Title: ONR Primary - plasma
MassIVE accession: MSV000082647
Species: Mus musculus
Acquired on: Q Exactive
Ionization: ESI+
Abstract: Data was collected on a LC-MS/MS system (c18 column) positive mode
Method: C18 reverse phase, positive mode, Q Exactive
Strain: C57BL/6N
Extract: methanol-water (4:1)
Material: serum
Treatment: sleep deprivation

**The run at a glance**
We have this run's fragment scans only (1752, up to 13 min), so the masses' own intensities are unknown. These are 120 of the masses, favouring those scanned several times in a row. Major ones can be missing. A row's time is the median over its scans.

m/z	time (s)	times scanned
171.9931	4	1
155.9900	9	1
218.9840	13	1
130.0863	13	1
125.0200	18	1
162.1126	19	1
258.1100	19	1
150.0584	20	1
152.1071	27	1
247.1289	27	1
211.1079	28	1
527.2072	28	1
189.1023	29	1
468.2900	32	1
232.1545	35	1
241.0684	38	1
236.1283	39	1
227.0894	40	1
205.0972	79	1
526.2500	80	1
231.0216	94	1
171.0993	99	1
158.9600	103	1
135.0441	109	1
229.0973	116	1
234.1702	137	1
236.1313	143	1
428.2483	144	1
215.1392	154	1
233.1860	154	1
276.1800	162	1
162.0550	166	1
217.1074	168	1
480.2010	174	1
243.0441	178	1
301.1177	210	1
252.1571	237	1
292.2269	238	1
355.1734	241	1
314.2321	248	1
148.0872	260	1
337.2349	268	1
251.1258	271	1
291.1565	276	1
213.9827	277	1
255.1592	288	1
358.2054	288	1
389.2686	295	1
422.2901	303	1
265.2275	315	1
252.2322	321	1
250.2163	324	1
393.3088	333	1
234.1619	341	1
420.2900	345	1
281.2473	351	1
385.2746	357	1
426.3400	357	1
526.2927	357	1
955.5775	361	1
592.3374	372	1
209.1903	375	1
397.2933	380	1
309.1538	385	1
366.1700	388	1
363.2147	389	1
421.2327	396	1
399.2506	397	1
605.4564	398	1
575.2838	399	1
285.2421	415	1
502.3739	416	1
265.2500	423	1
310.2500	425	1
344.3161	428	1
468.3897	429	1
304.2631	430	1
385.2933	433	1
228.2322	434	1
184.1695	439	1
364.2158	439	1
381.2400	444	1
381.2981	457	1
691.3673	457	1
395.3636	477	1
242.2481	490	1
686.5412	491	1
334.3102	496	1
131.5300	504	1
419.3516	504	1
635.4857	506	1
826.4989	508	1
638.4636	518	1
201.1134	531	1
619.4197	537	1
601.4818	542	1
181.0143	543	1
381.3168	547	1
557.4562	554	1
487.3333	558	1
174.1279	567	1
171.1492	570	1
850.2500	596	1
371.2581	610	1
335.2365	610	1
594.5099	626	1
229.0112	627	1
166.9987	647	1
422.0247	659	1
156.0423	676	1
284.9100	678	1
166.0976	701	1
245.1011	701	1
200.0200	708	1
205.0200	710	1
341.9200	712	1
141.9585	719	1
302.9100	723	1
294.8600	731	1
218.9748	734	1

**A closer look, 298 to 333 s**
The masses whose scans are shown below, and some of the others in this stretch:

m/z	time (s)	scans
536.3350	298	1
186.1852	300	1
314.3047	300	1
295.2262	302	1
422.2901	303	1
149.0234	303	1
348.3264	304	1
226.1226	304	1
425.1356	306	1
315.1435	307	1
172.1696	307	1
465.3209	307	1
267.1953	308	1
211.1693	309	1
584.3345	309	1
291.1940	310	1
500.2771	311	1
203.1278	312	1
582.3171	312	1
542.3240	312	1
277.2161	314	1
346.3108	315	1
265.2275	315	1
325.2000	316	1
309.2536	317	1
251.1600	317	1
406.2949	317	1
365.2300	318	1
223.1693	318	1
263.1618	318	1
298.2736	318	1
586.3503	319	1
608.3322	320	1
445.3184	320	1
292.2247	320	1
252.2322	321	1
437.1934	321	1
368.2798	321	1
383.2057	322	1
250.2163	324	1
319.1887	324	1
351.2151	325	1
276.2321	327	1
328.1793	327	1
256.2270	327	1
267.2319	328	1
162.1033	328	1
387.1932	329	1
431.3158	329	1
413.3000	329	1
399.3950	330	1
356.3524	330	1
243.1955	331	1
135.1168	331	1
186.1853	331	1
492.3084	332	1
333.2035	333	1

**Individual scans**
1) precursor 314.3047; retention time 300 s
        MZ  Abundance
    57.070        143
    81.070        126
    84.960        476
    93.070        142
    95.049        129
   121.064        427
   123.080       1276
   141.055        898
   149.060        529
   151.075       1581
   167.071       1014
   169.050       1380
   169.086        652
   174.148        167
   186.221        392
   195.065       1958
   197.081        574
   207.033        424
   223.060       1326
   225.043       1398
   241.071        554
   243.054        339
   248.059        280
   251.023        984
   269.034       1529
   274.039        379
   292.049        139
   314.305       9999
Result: Fragments with one fitting formula: 95.049 C6H7O+, 93.070 C7H9+, 81.070 C6H9+, 57.070 C4H9+.

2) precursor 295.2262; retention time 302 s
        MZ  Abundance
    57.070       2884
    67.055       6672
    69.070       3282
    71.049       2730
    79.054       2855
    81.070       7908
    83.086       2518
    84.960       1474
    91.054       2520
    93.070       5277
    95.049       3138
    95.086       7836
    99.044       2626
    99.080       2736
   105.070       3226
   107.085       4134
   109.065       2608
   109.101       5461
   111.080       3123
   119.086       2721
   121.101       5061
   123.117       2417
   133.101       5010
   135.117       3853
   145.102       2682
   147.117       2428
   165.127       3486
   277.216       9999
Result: [M+H]+ of C18H30O3. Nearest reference: FA 18:3;O; the fit is partial. (fatty acid).
Annotated peaks: m/z 277.216 C18H29O2+ (H2O lost); m/z 165.127 C11H17O+; m/z 147.117 C11H15+; m/z 145.102 C11H13+; m/z 135.117 C10H15+; m/z 133.101 C10H13+; m/z 123.117 C9H15+; m/z 121.101 C9H13+; m/z 119.086 C9H11+; m/z 109.101 C8H13+; m/z 107.085 C8H11+; m/z 105.070 C8H9+; m/z 99.080 C6H11O+; m/z 95.086 C7H11+; m/z 95.049 C6H7O+; m/z 93.070 C7H9+; m/z 91.054 C7H7+; m/z 83.086 C6H11+; m/z 81.070 C6H9+; m/z 79.054 C6H7+; m/z 71.049 C4H7O+; m/z 69.070 C5H9+; m/z 67.055 C5H7+; m/z 57.070 C4H9+

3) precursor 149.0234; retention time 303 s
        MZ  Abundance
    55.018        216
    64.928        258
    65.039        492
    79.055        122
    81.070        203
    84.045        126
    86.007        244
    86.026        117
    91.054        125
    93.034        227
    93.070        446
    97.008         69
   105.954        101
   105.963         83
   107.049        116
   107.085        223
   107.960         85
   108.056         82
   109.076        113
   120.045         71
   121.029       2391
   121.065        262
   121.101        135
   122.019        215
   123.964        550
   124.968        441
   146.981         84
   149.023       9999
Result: The ion is C8H5O3+. Confidence 1.00.
Annotated peaks: m/z 149.023 precursor; m/z 121.029 C7H5O2+ (CO lost); m/z 93.034 C6H5O+ (C2O2 lost); m/z 65.039 C5H5+ (C3O3 lost)

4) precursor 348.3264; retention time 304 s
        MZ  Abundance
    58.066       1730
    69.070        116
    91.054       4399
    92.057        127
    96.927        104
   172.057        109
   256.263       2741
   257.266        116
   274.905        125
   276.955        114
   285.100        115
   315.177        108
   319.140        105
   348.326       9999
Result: The ion is C23H42NO+. Confidence 1.00. Class: Benzene and substituted derivatives.
Annotated peaks: m/z 348.326 precursor; m/z 256.263 C16H34NO+ (C7H8 lost); m/z 91.054 C7H7+; m/z 58.066 C3H8N+

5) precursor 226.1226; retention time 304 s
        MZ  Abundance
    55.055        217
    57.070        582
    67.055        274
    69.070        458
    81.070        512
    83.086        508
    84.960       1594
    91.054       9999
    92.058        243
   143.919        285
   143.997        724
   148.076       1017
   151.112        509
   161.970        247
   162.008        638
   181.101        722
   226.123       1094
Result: Likely formula C15H15NO ([M+H]+, ion C15H16NO+). Confidence 0.95.
Annotated peaks: m/z 226.123 precursor; m/z 181.101 C14H13+ (CH3NO lost); m/z 148.076 C9H10NO+ (C6H6 lost); m/z 91.054 C7H7+; m/z 83.086 C6H11+; m/z 81.070 C6H9+; m/z 69.070 C5H9+; m/z 57.070 C4H9+

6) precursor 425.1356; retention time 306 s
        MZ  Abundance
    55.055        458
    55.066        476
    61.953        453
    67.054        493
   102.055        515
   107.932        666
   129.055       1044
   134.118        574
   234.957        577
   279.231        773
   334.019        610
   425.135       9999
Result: Tentative composition C22H26KO6+. This ion alone may not settle the call.

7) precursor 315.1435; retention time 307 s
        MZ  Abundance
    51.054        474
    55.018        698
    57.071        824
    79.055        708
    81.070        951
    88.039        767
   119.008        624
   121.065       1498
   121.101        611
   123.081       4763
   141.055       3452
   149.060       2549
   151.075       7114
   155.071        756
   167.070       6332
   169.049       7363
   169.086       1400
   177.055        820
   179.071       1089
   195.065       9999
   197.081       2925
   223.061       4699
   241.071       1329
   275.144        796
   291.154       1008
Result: Tentative composition C15H23O7+. Confidence 0.67.
Chance of each structure for C15H22O7 [M+H]+: 0.08 triethyl 4-oxocyclohexane-1,1,3-tricarboxylate, CCOC(=O)C1CC(C(=O)OCC)(C(=O)OCC)CCC1=O; 0.05 diethyl 2-[2-(3-acetyl-2-oxooxolan-3-yl)ethyl]propanedioate, CCOC(=O)C(CCC1(C(C)=O)CCOC1=O)C(=O)OCC; 0.87 other
Annotated peaks: m/z 241.071 C11H13O6+ (C4H10O lost); m/z 197.081 C10H13O4+; m/z 195.065 C10H11O4+; m/z 179.071 C10H11O3+; m/z 169.086 C9H13O3+; m/z 169.049 C8H9O4+; m/z 167.070 C9H11O3+; m/z 155.071 C8H11O3+; m/z 151.075 C9H11O2+; m/z 149.060 C9H9O2+; m/z 141.055 C7H9O3+; m/z 123.081 C8H11O+; m/z 121.101 C9H13+; m/z 121.065 C8H9O+; m/z 81.070 C6H9+; m/z 79.055 C6H7+; m/z 57.071 C4H9+; m/z 55.018 C3H3O+

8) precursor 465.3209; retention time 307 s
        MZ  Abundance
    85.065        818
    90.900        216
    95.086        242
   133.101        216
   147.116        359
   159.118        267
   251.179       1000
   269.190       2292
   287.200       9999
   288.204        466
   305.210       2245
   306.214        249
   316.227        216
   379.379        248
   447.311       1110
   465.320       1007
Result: Likely formula C27H44O6 ([M+H]+, ion C27H45O6+). Confidence 0.96. Class: Steroids and steroid derivatives.
Chance of each structure for C27H44O6 [M+H]+: 0.16 atroviolacegenin, CC1C2C(CC3C4CC(O)C5CC(O)C(O)CC5(C)C4CCC32C)OC12CCC(CO)CO2; 0.84 other
Annotated peaks: m/z 465.320 precursor; m/z 447.311 C27H43O5+ (H2O lost); m/z 287.200 C19H27O2+; m/z 251.179 C19H23+; m/z 85.065 C5H9O+

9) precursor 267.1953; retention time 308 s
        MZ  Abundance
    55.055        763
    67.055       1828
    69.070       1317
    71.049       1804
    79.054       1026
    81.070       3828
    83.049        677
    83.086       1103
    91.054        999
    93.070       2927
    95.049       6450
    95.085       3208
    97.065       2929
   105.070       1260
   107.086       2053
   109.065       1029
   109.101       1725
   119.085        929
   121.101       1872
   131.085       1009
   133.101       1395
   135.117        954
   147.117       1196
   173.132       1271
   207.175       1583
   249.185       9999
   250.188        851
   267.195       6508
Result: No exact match. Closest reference: FA 18:2;O3 ([M+H-2H2O]+ 293.2111), shifted by -26.0157 (-C2H2). That gives C16H27O3+. The scaffold is a hypothesis.
Annotated peaks: m/z 267.195 precursor; m/z 249.185 C16H25O2+ (H2O lost); m/z 173.132 C13H17+; m/z 147.117 C11H15+; m/z 135.117 C10H15+; m/z 133.101 C10H13+; m/z 131.085 C10H11+; m/z 121.101 C9H13+; m/z 119.085 C9H11+; m/z 109.101 C8H13+; m/z 109.065 C7H9O+; m/z 107.086 C8H11+; m/z 105.070 C8H9+; m/z 97.065 C6H9O+; m/z 95.085 C7H11+; m/z 95.049 C6H7O+; m/z 93.070 C7H9+; m/z 91.054 C7H7+; m/z 83.086 C6H11+; m/z 83.049 C5H7O+; m/z 81.070 C6H9+; m/z 79.054 C6H7+; m/z 71.049 C4H7O+; m/z 69.070 C5H9+; m/z 67.055 C5H7+; m/z 55.055 C4H7+

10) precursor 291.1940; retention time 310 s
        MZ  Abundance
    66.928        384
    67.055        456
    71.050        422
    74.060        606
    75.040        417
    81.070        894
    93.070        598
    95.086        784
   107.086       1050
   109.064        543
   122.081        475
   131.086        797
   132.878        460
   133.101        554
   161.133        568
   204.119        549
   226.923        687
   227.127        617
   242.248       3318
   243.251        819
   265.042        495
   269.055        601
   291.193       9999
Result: Fragments with one fitting formula: 133.101 C10H13+, 131.086 C10H11+, 107.086 C8H11+, 95.086 C7H11+, 93.070 C7H9+, 81.070 C6H9+, 74.060 C3H8NO+, 71.050 C4H7O+, 67.055 C5H7+.

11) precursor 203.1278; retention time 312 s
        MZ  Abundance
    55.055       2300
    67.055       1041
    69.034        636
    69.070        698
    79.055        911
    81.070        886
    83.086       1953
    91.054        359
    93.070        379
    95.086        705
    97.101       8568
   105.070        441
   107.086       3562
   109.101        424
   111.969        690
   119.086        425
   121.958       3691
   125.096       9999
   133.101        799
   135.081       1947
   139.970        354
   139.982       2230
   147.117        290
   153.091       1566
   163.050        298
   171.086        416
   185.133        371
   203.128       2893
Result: Likely formula C10H18O4 ([M+H]+, ion C10H19O4+). Confidence 0.98.
Chance of each structure for C10H18O4 [M+H]+: 0.46 COC(=O)CCCCCCCC(=O)O; 0.21 Sebacic acid, O=C(O)CCCCCCCCC(=O)O; 0.33 other
Annotated peaks: m/z 203.128 precursor; m/z 153.091 C9H13O2+; m/z 135.081 C9H11O+; m/z 125.096 C8H13O+ (C2H6O3 lost); m/z 119.086 C9H11+; m/z 109.101 C8H13+ (C2H6O4 lost); m/z 107.086 C8H11+; m/z 105.070 C8H9+; m/z 97.101 C7H13+; m/z 95.086 C7H11+; m/z 83.086 C6H11+; m/z 81.070 C6H9+; m/z 79.055 C6H7+; m/z 69.070 C5H9+; m/z 69.034 C4H5O+; m/z 67.055 C5H7+; m/z 55.055 C4H7+

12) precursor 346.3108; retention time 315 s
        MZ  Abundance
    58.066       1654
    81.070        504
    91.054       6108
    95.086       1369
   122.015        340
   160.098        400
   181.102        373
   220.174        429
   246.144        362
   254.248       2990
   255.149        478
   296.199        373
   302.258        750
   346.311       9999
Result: [M]+ of C23H40NO; a weak lead is CC(=O)CCCCCCCCCCCC[N+](C)(C)Cc1ccccc1 or something close to it. Confidence 0.59.
Annotated peaks: m/z 346.311 precursor; m/z 254.248 C16H32NO+ (C7H8 lost); m/z 95.086 C7H11+; m/z 91.054 C7H7+; m/z 81.070 C6H9+; m/z 58.066 C3H8N+

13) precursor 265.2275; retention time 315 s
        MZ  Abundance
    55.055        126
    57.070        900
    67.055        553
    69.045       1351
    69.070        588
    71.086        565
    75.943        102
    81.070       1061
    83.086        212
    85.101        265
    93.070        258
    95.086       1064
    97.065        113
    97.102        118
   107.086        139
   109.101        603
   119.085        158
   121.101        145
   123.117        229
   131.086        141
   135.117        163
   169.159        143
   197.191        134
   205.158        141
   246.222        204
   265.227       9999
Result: Likely formula C16H28N2O ([M+H]+, ion C16H29N2O+). Confidence 0.84.
Chance of each structure for C16H28N2O [M+H]+: 0.09 CCCCCCCCCCC(=O)CCn1ccnc1 (in silico); 0.09 1-imidazol-1-yltridecan-1-one, CCCCCCCCCCCCC(=O)n1ccnc1; 0.82 other
Annotated peaks: m/z 265.227 precursor; m/z 205.158 C14H21O+ (C2H8N2 lost); m/z 197.191 C13H25O+ (C3H4N2 lost); m/z 169.159 C11H21O+ (C5H8N2 lost); m/z 135.117 C10H15+; m/z 131.086 C10H11+; m/z 123.117 C9H15+; m/z 121.101 C9H13+; m/z 119.085 C9H11+; m/z 109.101 C8H13+; m/z 107.086 C8H11+; m/z 97.102 C7H13+; m/z 97.065 C6H9O+; m/z 95.086 C7H11+; m/z 93.070 C7H9+; m/z 85.101 C6H13+; m/z 83.086 C6H11+; m/z 81.070 C6H9+; m/z 71.086 C5H11+; m/z 69.070 C5H9+; m/z 69.045 C3H5N2+; m/z 67.055 C5H7+; m/z 57.070 C4H9+; m/z 55.055 C4H7+

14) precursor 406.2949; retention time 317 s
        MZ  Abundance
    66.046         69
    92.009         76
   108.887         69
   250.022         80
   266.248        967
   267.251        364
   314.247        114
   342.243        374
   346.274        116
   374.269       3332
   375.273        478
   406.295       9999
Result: Likely formula C24H39NO4 ([M+H]+, ion C24H40NO4+). Confidence 0.96.
Chance of each structure for C24H39NO4 [M+H]+: 0.14 CCN1CC2(C)CCC(OC)C34C5CC6C(OC)CC(OC)(C(CC23)C14)C5C6O; 0.86 other
Annotated peaks: m/z 406.295 precursor; m/z 374.269 C23H36NO3+ (CH4O lost); m/z 342.243 C22H32NO2+; m/z 266.248 C17H32NO+

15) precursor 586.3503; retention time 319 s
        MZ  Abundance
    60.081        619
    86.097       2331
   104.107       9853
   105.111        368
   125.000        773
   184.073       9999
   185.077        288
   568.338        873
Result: Lipid PC 22:4 (C30H52NO8P, [M+H]+); chains and positions are not fixed. Confidence 0.96.
Annotated peaks: m/z 184.073 C5H15NO4P+; m/z 125.000 C2H6O4P+; m/z 104.107 C5H14NO+; m/z 86.097 C5H12N+; m/z 60.081 C3H10N+

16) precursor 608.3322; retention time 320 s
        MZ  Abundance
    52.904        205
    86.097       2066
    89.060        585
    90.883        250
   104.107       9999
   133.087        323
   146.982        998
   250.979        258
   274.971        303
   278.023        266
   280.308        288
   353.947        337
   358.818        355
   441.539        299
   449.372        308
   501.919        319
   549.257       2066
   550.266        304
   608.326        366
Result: Comes out with scan 15, and the two masses fit one molecule, C30H52NO8P, as [M+H]+ there and [M+Na]+ here. A weak lead: PC 22:4, C30H52NO8P, [M+Na]+. Confidence 0.62.
Annotated peaks: m/z 608.326 precursor; m/z 549.257 C27H43NaO8P+ (C3H9N lost); m/z 146.982 C2H5NaO4P+; m/z 104.107 C5H14NO+; m/z 86.097 C5H12N+

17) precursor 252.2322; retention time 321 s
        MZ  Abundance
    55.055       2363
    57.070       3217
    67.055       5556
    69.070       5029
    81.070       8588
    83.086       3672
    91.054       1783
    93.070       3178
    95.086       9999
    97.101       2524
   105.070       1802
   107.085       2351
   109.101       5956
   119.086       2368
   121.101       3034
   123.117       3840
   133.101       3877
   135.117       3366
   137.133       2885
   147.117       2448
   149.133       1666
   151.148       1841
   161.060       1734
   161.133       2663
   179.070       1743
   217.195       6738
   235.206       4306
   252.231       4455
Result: A weak lead: FA 16:2 amide, C16H29NO, [M+H]+. Confidence 0.55.
Annotated peaks: m/z 252.231 precursor; m/z 235.206 C16H27O+ (NH3 lost); m/z 217.195 C16H25+ (H2O + NH3 lost); m/z 151.148 C11H19+; m/z 149.133 C11H17+; m/z 137.133 C10H17+; m/z 135.117 C10H15+; m/z 133.101 C10H13+; m/z 123.117 C9H15+; m/z 121.101 C9H13+; m/z 119.086 C9H11+; m/z 109.101 C8H13+; m/z 107.085 C8H11+; m/z 105.070 C8H9+; m/z 97.101 C7H13+; m/z 95.086 C7H11+; m/z 93.070 C7H9+; m/z 91.054 C7H7+; m/z 83.086 C6H11+; m/z 81.070 C6H9+; m/z 69.070 C5H9+; m/z 67.055 C5H7+; m/z 57.070 C4H9+; m/z 55.055 C4H7+

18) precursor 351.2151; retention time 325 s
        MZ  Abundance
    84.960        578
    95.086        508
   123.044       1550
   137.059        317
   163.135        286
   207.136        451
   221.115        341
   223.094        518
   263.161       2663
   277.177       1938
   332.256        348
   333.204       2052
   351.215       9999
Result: Likely formula C18H32O5 ([M+Na]+, ion C18H32NaO5+). Confidence 0.90.
Annotated peaks: m/z 351.215 precursor; m/z 333.204 C18H30NaO4+ (H2O lost); m/z 277.177 C15H26NaO3+ (C3H6O2 lost); m/z 263.161 C14H24NaO3+ (C4H8O2 lost); m/z 223.094 C10H16NaO4+; m/z 221.115 C11H18NaO3+; m/z 207.136 C11H20NaO2+; m/z 123.044 C7H7O2+; m/z 95.086 C7H11+

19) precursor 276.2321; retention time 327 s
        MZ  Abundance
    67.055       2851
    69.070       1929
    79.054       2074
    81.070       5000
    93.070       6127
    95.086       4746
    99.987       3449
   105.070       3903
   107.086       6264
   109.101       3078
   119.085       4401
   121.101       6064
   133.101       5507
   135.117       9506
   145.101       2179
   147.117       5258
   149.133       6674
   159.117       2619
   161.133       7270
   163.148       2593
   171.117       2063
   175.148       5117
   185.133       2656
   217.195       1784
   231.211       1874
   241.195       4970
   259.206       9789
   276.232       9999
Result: The ion is C18H30NO+. Confidence 0.98.
Annotated peaks: m/z 276.232 precursor; m/z 259.206 C18H27O+ (NH3 lost); m/z 241.195 C18H25+ (H2O + NH3 lost); m/z 231.211 C17H27+ (CH3NO lost); m/z 217.195 C16H25+ (C2H5NO lost); m/z 175.148 C13H19+; m/z 163.148 C12H19+; m/z 161.133 C12H17+; m/z 159.117 C12H15+; m/z 149.133 C11H17+; m/z 147.117 C11H15+; m/z 145.101 C11H13+; m/z 135.117 C10H15+; m/z 133.101 C10H13+; m/z 121.101 C9H13+; m/z 119.085 C9H11+; m/z 109.101 C8H13+; m/z 107.086 C8H11+; m/z 105.070 C8H9+; m/z 95.086 C7H11+; m/z 93.070 C7H9+; m/z 81.070 C6H9+; m/z 79.054 C6H7+; m/z 69.070 C5H9+; m/z 67.055 C5H7+

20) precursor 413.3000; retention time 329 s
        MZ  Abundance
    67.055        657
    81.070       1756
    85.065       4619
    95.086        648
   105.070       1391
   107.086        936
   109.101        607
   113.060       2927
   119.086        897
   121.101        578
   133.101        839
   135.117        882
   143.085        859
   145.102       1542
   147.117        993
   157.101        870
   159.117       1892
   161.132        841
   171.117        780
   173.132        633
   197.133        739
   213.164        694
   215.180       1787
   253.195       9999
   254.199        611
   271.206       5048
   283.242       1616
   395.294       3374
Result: Candidate ion formulas, none certain: C22H41N2O5+, score 0.23. Fragments with one fitting formula: 173.132 C13H17+, 171.117 C13H15+, 161.132 C12H17+, 159.117 C12H15+, 157.101 C12H13+, 147.117 C11H15+, 145.102 C11H13+, 143.085 C11H11+, 135.117 C10H15+, 133.101 C10H13+, 121.101 C9H13+, 119.086 C9H11+, 113.060 C6H9O2+, 109.101 C8H13+, 107.086 C8H11+, 105.070 C8H9+, 95.086 C7H11+, 85.065 C5H9O+, 81.070 C6H9+, 67.055 C5H7+.

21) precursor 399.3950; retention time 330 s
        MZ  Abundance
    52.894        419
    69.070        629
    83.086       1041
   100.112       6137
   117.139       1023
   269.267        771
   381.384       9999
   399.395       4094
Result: Likely formula C24H50N2O2 ([M+H]+, ion C24H51N2O2+). Confidence 0.97.
Annotated peaks: m/z 399.395 precursor; m/z 381.384 C24H49N2O+ (H2O lost); m/z 117.139 C6H17N2+; m/z 100.112 C6H14N+; m/z 83.086 C6H11+; m/z 69.070 C5H9+

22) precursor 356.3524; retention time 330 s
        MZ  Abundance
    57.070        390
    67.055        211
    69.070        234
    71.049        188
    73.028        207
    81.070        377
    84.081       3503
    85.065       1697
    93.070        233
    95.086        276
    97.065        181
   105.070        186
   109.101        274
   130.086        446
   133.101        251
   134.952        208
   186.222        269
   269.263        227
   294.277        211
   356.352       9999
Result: Tentative composition C22H46NO2+. Confidence 0.77. Class: Fatty Acyls.
Chance of each structure for C22H46NO2 [M]+: 0.07 CCCCCCCCCC[N+](C)(C)CCCCCCCCCC(=O)O (in silico); 0.93 other
Annotated peaks: m/z 356.352 precursor; m/z 186.222 C12H28N+; m/z 133.101 C10H13+; m/z 130.086 C6H12NO2+; m/z 109.101 C8H13+; m/z 105.070 C8H9+; m/z 97.065 C6H9O+; m/z 95.086 C7H11+; m/z 93.070 C7H9+; m/z 85.065 C5H9O+; m/z 84.081 C5H10N+; m/z 81.070 C6H9+; m/z 73.028 C3H5O2+; m/z 71.049 C4H7O+; m/z 69.070 C5H9+; m/z 67.055 C5H7+; m/z 57.070 C4H9+

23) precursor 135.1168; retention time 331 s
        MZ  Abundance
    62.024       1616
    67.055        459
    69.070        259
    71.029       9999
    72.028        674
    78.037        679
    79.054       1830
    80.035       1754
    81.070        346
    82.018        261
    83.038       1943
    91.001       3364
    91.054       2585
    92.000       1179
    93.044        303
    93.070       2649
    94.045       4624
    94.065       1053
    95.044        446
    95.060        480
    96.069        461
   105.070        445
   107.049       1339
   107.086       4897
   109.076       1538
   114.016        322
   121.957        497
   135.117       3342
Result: The ion is C10H15+.

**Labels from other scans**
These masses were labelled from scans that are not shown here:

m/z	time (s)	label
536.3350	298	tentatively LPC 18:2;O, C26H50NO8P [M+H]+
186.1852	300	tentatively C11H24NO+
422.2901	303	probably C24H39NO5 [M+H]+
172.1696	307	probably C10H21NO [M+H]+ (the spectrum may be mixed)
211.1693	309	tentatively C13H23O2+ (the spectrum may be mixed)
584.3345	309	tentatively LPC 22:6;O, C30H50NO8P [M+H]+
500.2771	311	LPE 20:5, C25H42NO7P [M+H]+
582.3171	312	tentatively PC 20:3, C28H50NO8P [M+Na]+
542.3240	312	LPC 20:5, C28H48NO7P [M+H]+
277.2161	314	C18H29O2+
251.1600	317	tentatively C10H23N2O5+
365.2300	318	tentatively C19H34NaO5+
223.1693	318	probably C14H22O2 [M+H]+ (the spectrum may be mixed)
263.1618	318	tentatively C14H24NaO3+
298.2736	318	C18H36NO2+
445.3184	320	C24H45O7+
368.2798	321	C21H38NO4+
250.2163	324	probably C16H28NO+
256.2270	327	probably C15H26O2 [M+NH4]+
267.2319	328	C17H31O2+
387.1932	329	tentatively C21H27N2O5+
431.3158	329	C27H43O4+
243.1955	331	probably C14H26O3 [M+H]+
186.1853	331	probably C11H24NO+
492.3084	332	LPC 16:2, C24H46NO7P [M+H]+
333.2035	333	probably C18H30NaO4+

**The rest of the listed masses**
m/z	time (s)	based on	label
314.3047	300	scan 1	no label
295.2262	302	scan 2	tentatively FA 18:3;O or an isomer, C18H30O3 [M+H]+
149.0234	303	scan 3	C8H5O3+
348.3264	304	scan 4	C23H42NO+
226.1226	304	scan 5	probably C15H15NO [M+H]+
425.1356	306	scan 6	tentatively C22H26KO6+
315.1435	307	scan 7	tentatively C15H23O7+
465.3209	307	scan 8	probably C27H44O6 [M+H]+
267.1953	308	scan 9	C16H27O3+
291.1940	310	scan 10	no label
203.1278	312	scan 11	probably C10H18O4 [M+H]+
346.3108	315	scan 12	tentatively CC(=O)CCCCCCCCCCCC[N+](C)(C)Cc1ccccc1 or an isomer, C23H40NO [M]+, usually a lab contaminant
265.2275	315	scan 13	probably C16H28N2O [M+H]+
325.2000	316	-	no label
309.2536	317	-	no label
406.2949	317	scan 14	probably C24H39NO4 [M+H]+
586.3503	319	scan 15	PC 22:4, C30H52NO8P [M+H]+
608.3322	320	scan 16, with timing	probably [M+Na]+ of the molecule that gives 586.3503 (PC 22:4)
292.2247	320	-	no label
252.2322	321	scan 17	tentatively FA 16:2 amide, C16H29NO [M+H]+
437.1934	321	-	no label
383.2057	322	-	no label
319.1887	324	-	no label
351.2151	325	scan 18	probably C18H32O5 [M+Na]+
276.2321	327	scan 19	C18H30NO+
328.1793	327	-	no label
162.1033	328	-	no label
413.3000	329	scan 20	no label
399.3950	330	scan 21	probably C24H50N2O2 [M+H]+
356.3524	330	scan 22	tentatively C22H46NO2+
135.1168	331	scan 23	probably C10H15+

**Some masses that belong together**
- At 319 s, 2 masses probably come from one molecule, PC 22:4 (C30H52NO8P): 586.3503 [M+H]+ and 608.3322 [M+Na]+.